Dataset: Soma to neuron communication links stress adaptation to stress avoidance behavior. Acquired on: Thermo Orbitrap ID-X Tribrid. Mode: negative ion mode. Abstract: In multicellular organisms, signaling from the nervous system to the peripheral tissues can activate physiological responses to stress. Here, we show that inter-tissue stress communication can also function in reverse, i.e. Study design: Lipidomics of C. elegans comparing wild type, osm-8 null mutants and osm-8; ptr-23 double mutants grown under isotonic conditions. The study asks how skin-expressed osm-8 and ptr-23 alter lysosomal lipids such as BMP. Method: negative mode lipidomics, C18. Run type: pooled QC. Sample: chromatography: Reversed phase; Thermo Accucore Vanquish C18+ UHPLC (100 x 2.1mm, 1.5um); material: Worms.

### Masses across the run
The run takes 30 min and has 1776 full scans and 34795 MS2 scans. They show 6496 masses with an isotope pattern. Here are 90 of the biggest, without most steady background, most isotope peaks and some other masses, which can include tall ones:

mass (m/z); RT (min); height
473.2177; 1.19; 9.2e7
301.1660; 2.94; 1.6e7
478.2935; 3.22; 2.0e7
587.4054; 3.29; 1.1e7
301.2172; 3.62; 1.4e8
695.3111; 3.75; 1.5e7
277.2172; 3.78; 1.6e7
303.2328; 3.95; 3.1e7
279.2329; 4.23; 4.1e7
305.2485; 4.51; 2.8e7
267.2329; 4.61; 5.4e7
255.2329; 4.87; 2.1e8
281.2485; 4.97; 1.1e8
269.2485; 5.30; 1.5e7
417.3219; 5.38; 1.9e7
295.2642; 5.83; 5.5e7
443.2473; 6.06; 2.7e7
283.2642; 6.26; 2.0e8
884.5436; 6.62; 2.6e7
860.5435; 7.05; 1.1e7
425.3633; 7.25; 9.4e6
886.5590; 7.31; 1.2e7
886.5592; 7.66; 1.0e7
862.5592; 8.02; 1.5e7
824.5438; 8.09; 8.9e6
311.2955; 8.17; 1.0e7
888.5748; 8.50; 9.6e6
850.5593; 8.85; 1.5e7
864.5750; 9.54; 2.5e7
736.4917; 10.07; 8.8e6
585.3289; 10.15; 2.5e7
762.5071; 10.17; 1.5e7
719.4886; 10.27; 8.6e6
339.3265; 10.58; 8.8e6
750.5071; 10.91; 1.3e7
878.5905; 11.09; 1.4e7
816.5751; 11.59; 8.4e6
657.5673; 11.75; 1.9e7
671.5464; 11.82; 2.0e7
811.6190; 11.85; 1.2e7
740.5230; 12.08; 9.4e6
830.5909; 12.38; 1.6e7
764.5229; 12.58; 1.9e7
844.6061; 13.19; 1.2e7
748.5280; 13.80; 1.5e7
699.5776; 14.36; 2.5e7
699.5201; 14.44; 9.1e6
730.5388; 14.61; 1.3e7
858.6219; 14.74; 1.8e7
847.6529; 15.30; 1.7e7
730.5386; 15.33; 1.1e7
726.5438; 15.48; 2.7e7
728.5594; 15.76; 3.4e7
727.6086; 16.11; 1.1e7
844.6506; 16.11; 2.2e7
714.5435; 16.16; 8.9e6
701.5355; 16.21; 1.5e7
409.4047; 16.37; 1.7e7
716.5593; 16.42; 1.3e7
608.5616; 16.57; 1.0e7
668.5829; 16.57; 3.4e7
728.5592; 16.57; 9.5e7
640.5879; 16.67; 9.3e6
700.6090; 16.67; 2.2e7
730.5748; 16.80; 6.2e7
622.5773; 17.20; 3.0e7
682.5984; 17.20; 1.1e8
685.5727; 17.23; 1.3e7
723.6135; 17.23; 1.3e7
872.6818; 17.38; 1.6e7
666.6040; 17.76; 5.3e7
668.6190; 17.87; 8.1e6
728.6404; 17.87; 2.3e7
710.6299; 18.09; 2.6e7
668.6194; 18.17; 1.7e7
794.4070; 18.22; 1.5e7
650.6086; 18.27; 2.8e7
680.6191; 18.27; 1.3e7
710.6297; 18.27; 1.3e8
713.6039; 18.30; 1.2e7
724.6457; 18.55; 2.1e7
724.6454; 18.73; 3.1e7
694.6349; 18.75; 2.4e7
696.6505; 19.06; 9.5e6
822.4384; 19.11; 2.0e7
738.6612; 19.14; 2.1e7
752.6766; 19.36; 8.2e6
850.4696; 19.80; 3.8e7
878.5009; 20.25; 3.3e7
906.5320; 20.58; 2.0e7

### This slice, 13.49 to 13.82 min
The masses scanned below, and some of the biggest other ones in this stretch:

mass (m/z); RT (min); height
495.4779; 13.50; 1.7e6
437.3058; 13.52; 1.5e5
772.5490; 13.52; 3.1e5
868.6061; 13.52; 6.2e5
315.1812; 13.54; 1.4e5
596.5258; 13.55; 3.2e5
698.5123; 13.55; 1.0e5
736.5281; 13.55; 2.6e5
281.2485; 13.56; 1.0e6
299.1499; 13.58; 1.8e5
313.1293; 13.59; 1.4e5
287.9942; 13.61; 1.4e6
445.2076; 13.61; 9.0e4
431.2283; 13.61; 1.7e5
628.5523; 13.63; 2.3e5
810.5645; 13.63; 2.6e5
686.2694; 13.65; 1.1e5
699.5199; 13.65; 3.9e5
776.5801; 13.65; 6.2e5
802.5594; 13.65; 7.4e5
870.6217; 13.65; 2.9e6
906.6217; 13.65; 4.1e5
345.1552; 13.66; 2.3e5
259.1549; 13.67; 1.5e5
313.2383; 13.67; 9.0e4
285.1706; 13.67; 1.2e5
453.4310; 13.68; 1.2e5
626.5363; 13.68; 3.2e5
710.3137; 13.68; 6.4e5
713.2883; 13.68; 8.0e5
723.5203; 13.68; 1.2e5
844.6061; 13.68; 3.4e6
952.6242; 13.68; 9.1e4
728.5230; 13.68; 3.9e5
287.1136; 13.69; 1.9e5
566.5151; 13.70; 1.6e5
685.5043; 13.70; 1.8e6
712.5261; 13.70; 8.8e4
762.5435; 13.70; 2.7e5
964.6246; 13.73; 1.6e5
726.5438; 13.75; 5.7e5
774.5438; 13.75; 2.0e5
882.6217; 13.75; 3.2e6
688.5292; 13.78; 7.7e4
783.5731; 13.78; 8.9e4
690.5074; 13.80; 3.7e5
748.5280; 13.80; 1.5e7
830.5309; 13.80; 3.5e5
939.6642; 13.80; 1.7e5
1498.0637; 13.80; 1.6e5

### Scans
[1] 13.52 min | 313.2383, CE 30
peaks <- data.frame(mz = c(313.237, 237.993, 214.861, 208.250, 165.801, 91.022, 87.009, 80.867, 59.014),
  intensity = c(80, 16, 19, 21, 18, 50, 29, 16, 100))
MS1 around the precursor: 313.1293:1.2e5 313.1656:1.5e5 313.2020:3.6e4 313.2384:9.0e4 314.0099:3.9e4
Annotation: Tentative composition C18H33O4-. This scan alone may not settle the call. The spectrum may be mixed.

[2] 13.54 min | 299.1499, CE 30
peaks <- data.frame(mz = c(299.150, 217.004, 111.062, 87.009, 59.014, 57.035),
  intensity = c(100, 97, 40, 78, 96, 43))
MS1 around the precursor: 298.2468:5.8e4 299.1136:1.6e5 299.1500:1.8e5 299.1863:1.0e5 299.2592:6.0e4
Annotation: Tentative composition C15H23O6-. This scan alone may not settle the call. Estimated probability 0.71. The spectrum may be mixed.
Assigned peaks: 57.035: C3H5O-; 59.014: C2H3O2-; 87.009: C3H3O3-; 299.150: C15H23O6- (precursor)

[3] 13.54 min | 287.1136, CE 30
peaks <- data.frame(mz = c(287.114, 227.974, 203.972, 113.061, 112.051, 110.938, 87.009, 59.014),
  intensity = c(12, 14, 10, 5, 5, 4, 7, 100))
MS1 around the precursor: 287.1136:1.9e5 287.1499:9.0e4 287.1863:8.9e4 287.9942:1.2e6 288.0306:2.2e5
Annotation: Tentative composition C13H19O7-. Estimated probability 0.56. The spectrum may be mixed.
Assigned peaks: 59.014: C2H3O2-; 87.009: C3H3O3-; 113.061: C6H9O2-; 287.114: C13H19O7- (precursor)

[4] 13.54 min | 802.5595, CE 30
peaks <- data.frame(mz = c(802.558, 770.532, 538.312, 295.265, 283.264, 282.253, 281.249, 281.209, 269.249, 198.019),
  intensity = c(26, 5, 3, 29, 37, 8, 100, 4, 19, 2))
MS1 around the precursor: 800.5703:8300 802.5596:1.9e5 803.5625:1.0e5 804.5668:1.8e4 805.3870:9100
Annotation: Tentative composition C43H81NO10P-. Estimated probability 0.67. Class: Glycerophospholipids.
Ranked candidates for C43H82NO10P [M-H]-: CCCCCCCCC=CCCCCCCCC(=O)OC(COC(=O)CCCCCCCCCCCCCCCCC)COP(=O)(O)OCCNCC(=O)O: 7%; CCCCCCCCC=CCCCCCCCC(=O)OCC(COP(=O)(O)OCC(N)(CO)CO)OC(=O)CCCCCCCC=CCCCCCCCC: 5%; something else: 88%
Assigned peaks: 269.249: C17H33O2-; 281.249: C18H33O2-; 283.264: C18H35O2-; 295.265: C19H35O2-; 770.532: C42H77NO9P- (CH4O lost); 802.558: C43H81NO10P- (precursor)

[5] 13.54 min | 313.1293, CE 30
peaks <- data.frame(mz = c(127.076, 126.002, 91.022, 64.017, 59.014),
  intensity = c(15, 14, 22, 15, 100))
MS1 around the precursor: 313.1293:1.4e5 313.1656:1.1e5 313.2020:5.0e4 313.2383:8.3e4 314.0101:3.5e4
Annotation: Tentative composition C15H21O7-. This scan alone may not settle the call. Estimated probability 0.83. The spectrum may be mixed.
Assigned peaks: 59.014: C2H3O2-; 127.076: C7H11O2-

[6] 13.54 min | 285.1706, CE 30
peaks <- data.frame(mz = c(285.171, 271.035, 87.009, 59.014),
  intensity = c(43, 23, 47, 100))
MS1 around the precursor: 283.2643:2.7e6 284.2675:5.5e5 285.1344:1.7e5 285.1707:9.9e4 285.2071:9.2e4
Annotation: Tentative composition C15H25O5-. Estimated probability 0.85. The spectrum may be mixed.
Assigned peaks: 59.014: C2H3O2-; 87.009: C3H3O3-; 285.171: C15H25O5- (precursor)

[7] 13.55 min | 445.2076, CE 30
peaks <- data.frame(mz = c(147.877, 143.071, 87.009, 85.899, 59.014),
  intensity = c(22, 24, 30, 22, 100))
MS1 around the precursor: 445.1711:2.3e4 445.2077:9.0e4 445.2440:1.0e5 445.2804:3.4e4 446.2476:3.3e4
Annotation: Tentative composition C21H33O10-. Estimated probability 0.54. The spectrum may be mixed.
Assigned peaks: 59.014: C2H3O2-; 87.009: C3H3O3-; 143.071: C7H11O3-

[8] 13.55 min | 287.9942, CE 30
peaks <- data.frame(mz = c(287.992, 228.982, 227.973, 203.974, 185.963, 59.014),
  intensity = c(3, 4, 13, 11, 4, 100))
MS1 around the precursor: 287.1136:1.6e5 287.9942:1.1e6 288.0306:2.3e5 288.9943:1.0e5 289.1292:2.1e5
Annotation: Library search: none. Tentative formulas, best first: C8H8N3O5P2- 0.48. Losses from the precursor: C2H4O2 to 227.973.

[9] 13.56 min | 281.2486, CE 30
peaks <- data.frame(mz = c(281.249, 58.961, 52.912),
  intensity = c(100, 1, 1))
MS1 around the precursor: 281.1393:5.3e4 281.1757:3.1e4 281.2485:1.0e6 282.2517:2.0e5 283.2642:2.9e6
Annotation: Tentative composition C18H33O2-. This scan alone may not settle the call.

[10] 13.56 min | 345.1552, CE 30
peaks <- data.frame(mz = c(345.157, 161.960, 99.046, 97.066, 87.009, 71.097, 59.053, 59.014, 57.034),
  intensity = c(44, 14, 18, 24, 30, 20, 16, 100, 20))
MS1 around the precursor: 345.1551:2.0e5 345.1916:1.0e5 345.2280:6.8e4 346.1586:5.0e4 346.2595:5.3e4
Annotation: Tentative composition C16H25O8-. Estimated probability 0.81. The spectrum may be mixed.
Assigned peaks: 57.034: C3H5O-; 59.014: C2H3O2-; 87.009: C3H3O3-; 97.066: C6H9O-; 99.046: C5H7O2-; 345.157: C16H25O8- (precursor)

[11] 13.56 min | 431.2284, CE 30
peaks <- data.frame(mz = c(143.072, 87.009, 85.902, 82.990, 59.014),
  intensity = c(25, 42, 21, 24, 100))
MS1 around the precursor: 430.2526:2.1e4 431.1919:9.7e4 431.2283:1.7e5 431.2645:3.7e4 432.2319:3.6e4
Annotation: Composition C21H35O9-; not identified further. This scan alone may not settle the call. Estimated probability 0.92.
Assigned peaks: 59.014: C2H3O2-; 87.009: C3H3O3-; 143.072: C7H11O3-

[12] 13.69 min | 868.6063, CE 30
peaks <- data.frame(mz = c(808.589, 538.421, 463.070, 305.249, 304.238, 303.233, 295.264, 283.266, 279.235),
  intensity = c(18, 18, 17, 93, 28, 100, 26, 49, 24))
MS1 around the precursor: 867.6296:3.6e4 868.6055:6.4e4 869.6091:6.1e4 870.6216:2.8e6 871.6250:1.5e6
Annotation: Level 3: PC 19:1_20:3 | C47H86NO8P | [M+HCOO]-.
Assigned peaks: 295.264: C19H35O2-; 303.233: C20H31O2-; 305.249: C20H33O2-

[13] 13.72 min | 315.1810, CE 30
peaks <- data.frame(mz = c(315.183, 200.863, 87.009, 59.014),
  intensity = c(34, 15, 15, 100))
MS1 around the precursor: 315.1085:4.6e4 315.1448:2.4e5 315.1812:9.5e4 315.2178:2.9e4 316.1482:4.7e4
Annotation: Composition C16H27O6-; not identified further. Estimated probability 0.91.
Assigned peaks: 59.014: C2H3O2-; 87.009: C3H3O3-; 315.183: C16H27O6- (precursor)

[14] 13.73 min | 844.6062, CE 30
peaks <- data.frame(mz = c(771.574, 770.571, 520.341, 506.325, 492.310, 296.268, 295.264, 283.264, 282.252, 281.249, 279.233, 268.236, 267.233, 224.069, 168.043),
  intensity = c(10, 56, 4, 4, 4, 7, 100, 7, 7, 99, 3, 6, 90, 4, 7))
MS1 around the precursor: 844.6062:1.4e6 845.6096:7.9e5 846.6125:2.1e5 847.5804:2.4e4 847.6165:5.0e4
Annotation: Level 3: PC 36:2 | C44H84NO8P | [M+CH3COO]-.
Assigned peaks: 168.043: C4H11NO4P-; 224.069: C7H15NO5P-; 267.233: C17H31O2-; 281.249: C18H33O2-; 283.264: C18H35O2-; 295.264: C19H35O2-; 492.310: C24H47NO7P-; 506.325: C25H49NO7P-; 770.571: C43H81NO8P- (C3H6O2 lost)

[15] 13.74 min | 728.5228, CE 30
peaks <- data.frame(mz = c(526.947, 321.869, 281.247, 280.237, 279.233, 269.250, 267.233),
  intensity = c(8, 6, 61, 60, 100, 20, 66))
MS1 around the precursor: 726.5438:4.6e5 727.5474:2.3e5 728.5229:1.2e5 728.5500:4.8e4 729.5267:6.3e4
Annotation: Ion C40H75NO8P-, likely [M-H]- of C40H76NO8P; structure open. Estimated probability 0.99. Class: Glycerophospholipids.
Assigned peaks: 267.233: C17H31O2-; 269.250: C17H33O2-; 279.233: C18H31O2-

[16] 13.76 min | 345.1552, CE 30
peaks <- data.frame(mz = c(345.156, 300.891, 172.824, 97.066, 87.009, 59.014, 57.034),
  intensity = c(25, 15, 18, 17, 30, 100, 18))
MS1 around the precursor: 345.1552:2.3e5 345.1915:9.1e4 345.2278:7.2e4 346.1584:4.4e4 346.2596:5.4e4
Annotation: Tentative composition C16H25O8-. Estimated probability 0.81.
Assigned peaks: 57.034: C3H5O-; 59.014: C2H3O2-; 87.009: C3H3O3-; 97.066: C6H9O-; 345.156: C16H25O8- (precursor)

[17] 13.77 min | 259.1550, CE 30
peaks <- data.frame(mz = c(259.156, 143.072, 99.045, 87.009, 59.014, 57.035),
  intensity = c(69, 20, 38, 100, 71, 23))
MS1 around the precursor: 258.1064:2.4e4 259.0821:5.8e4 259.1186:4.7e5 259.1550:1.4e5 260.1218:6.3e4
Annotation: Composition C13H23O5-; not identified further. Estimated probability 1.00.
Assigned peaks: 57.035: C3H5O-; 59.014: C2H3O2-; 87.009: C3H3O3-; 99.045: C5H7O2-; 143.072: C7H11O3-; 259.156: C13H23O5- (precursor)

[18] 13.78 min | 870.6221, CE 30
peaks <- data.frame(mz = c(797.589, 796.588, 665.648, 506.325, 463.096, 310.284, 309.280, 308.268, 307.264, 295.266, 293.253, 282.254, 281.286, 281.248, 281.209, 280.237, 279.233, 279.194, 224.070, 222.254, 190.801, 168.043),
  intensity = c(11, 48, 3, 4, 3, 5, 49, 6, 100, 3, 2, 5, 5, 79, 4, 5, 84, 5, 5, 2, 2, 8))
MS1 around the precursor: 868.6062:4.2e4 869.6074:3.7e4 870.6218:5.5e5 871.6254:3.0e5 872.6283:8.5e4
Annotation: Fragments are those of a phosphatidylcholine. Mass fits PC 38:3, C46H86NO8P, as [M+CH3COO]-.
Assigned peaks: 168.043: C4H11NO4P-; 224.070: C7H15NO5P-; 279.233: C18H31O2-; 281.248: C18H33O2-; 281.286: C19H37O-; 307.264: C20H35O2-; 309.280: C20H37O2-; 506.325: C25H49NO7P-; 796.588: C45H83NO8P- (C3H6O2 lost)

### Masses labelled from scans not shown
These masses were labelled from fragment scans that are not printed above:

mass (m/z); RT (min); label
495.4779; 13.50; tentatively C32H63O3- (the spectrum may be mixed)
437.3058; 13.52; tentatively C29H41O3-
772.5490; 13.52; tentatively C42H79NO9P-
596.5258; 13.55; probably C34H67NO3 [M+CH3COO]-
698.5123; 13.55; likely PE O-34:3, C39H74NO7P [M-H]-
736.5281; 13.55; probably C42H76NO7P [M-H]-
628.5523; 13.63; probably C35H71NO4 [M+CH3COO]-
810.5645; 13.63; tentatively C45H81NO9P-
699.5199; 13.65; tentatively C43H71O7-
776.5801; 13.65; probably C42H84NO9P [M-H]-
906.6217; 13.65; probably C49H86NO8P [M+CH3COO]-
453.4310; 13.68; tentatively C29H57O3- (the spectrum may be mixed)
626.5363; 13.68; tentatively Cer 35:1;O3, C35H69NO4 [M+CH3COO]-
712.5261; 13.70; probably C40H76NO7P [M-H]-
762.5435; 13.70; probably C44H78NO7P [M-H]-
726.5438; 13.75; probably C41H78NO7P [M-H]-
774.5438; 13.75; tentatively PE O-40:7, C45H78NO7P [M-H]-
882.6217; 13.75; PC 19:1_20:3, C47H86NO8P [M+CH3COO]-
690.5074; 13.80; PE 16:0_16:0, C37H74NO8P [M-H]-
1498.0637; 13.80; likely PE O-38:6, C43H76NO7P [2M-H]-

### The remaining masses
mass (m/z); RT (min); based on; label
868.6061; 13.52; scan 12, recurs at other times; PC 19:1_20:3, C47H86NO8P [M+HCOO]- (perhaps background, or a peak's tail)
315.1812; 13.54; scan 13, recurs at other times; C16H27O6- (perhaps background, or a peak's tail)
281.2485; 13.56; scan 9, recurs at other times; tentatively C18H33O2- (perhaps background, or a peak's tail)
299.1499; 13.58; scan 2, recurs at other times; tentatively C15H23O6- (the spectrum may be mixed) (perhaps background, or a peak's tail)
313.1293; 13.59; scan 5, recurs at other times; tentatively C15H21O7- (the spectrum may be mixed) (perhaps background, or a peak's tail)
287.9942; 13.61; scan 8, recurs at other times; not assigned (perhaps background, or a peak's tail)
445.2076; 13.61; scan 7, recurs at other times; tentatively C21H33O10- (the spectrum may be mixed) (perhaps background, or a peak's tail)
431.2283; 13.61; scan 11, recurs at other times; probably C21H35O9- (perhaps background, or a peak's tail)
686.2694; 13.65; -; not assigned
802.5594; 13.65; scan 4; tentatively C43H81NO10P-
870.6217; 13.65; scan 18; PC 38:3, C46H86NO8P [M+CH3COO]-
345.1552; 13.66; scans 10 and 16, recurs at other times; tentatively C16H25O8- (the spectrum may be mixed) (perhaps background, or a peak's tail)
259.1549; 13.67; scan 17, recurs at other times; C13H23O5- (perhaps background, or a peak's tail)
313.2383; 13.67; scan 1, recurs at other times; tentatively C18H33O4- (the spectrum may be mixed) (perhaps background, or a peak's tail)
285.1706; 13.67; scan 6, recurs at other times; tentatively C15H25O5- (the spectrum may be mixed) (perhaps background, or a peak's tail)
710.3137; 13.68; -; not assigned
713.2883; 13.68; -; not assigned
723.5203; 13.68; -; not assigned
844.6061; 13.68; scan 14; PC 36:2, C44H84NO8P [M+CH3COO]-
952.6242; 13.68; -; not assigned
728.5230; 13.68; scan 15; probably C40H76NO8P [M-H]-
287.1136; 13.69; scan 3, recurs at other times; tentatively C13H19O7- (the spectrum may be mixed) (perhaps background, or a peak's tail)
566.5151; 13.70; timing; probably [M-H]- of the molecule that gives 626.5363 (tentatively Cer 35:1;O3)
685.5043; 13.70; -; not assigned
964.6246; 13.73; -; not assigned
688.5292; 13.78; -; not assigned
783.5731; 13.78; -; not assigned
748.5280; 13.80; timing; probably [M-H]- of the molecule that gives 1498.0637 (likely PE O-38:6)
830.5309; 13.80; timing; probably [M-H+CH3COONa]- of the molecule that gives 1498.0637 (likely PE O-38:6)
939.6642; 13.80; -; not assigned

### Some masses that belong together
- At 13.68 min, 2 masses probably come from one molecule, tentatively Cer 35:1;O3 (C35H69NO4): 626.5363 [M+CH3COO]- and 566.5151 [M-H]-.
- At 13.80 min, 3 masses probably come from one molecule, likely PE O-38:6 (C43H76NO7P): 1498.0637 [2M-H]-, 748.5280 [M-H]- and 830.5309 [M-H+CH3COONa]-.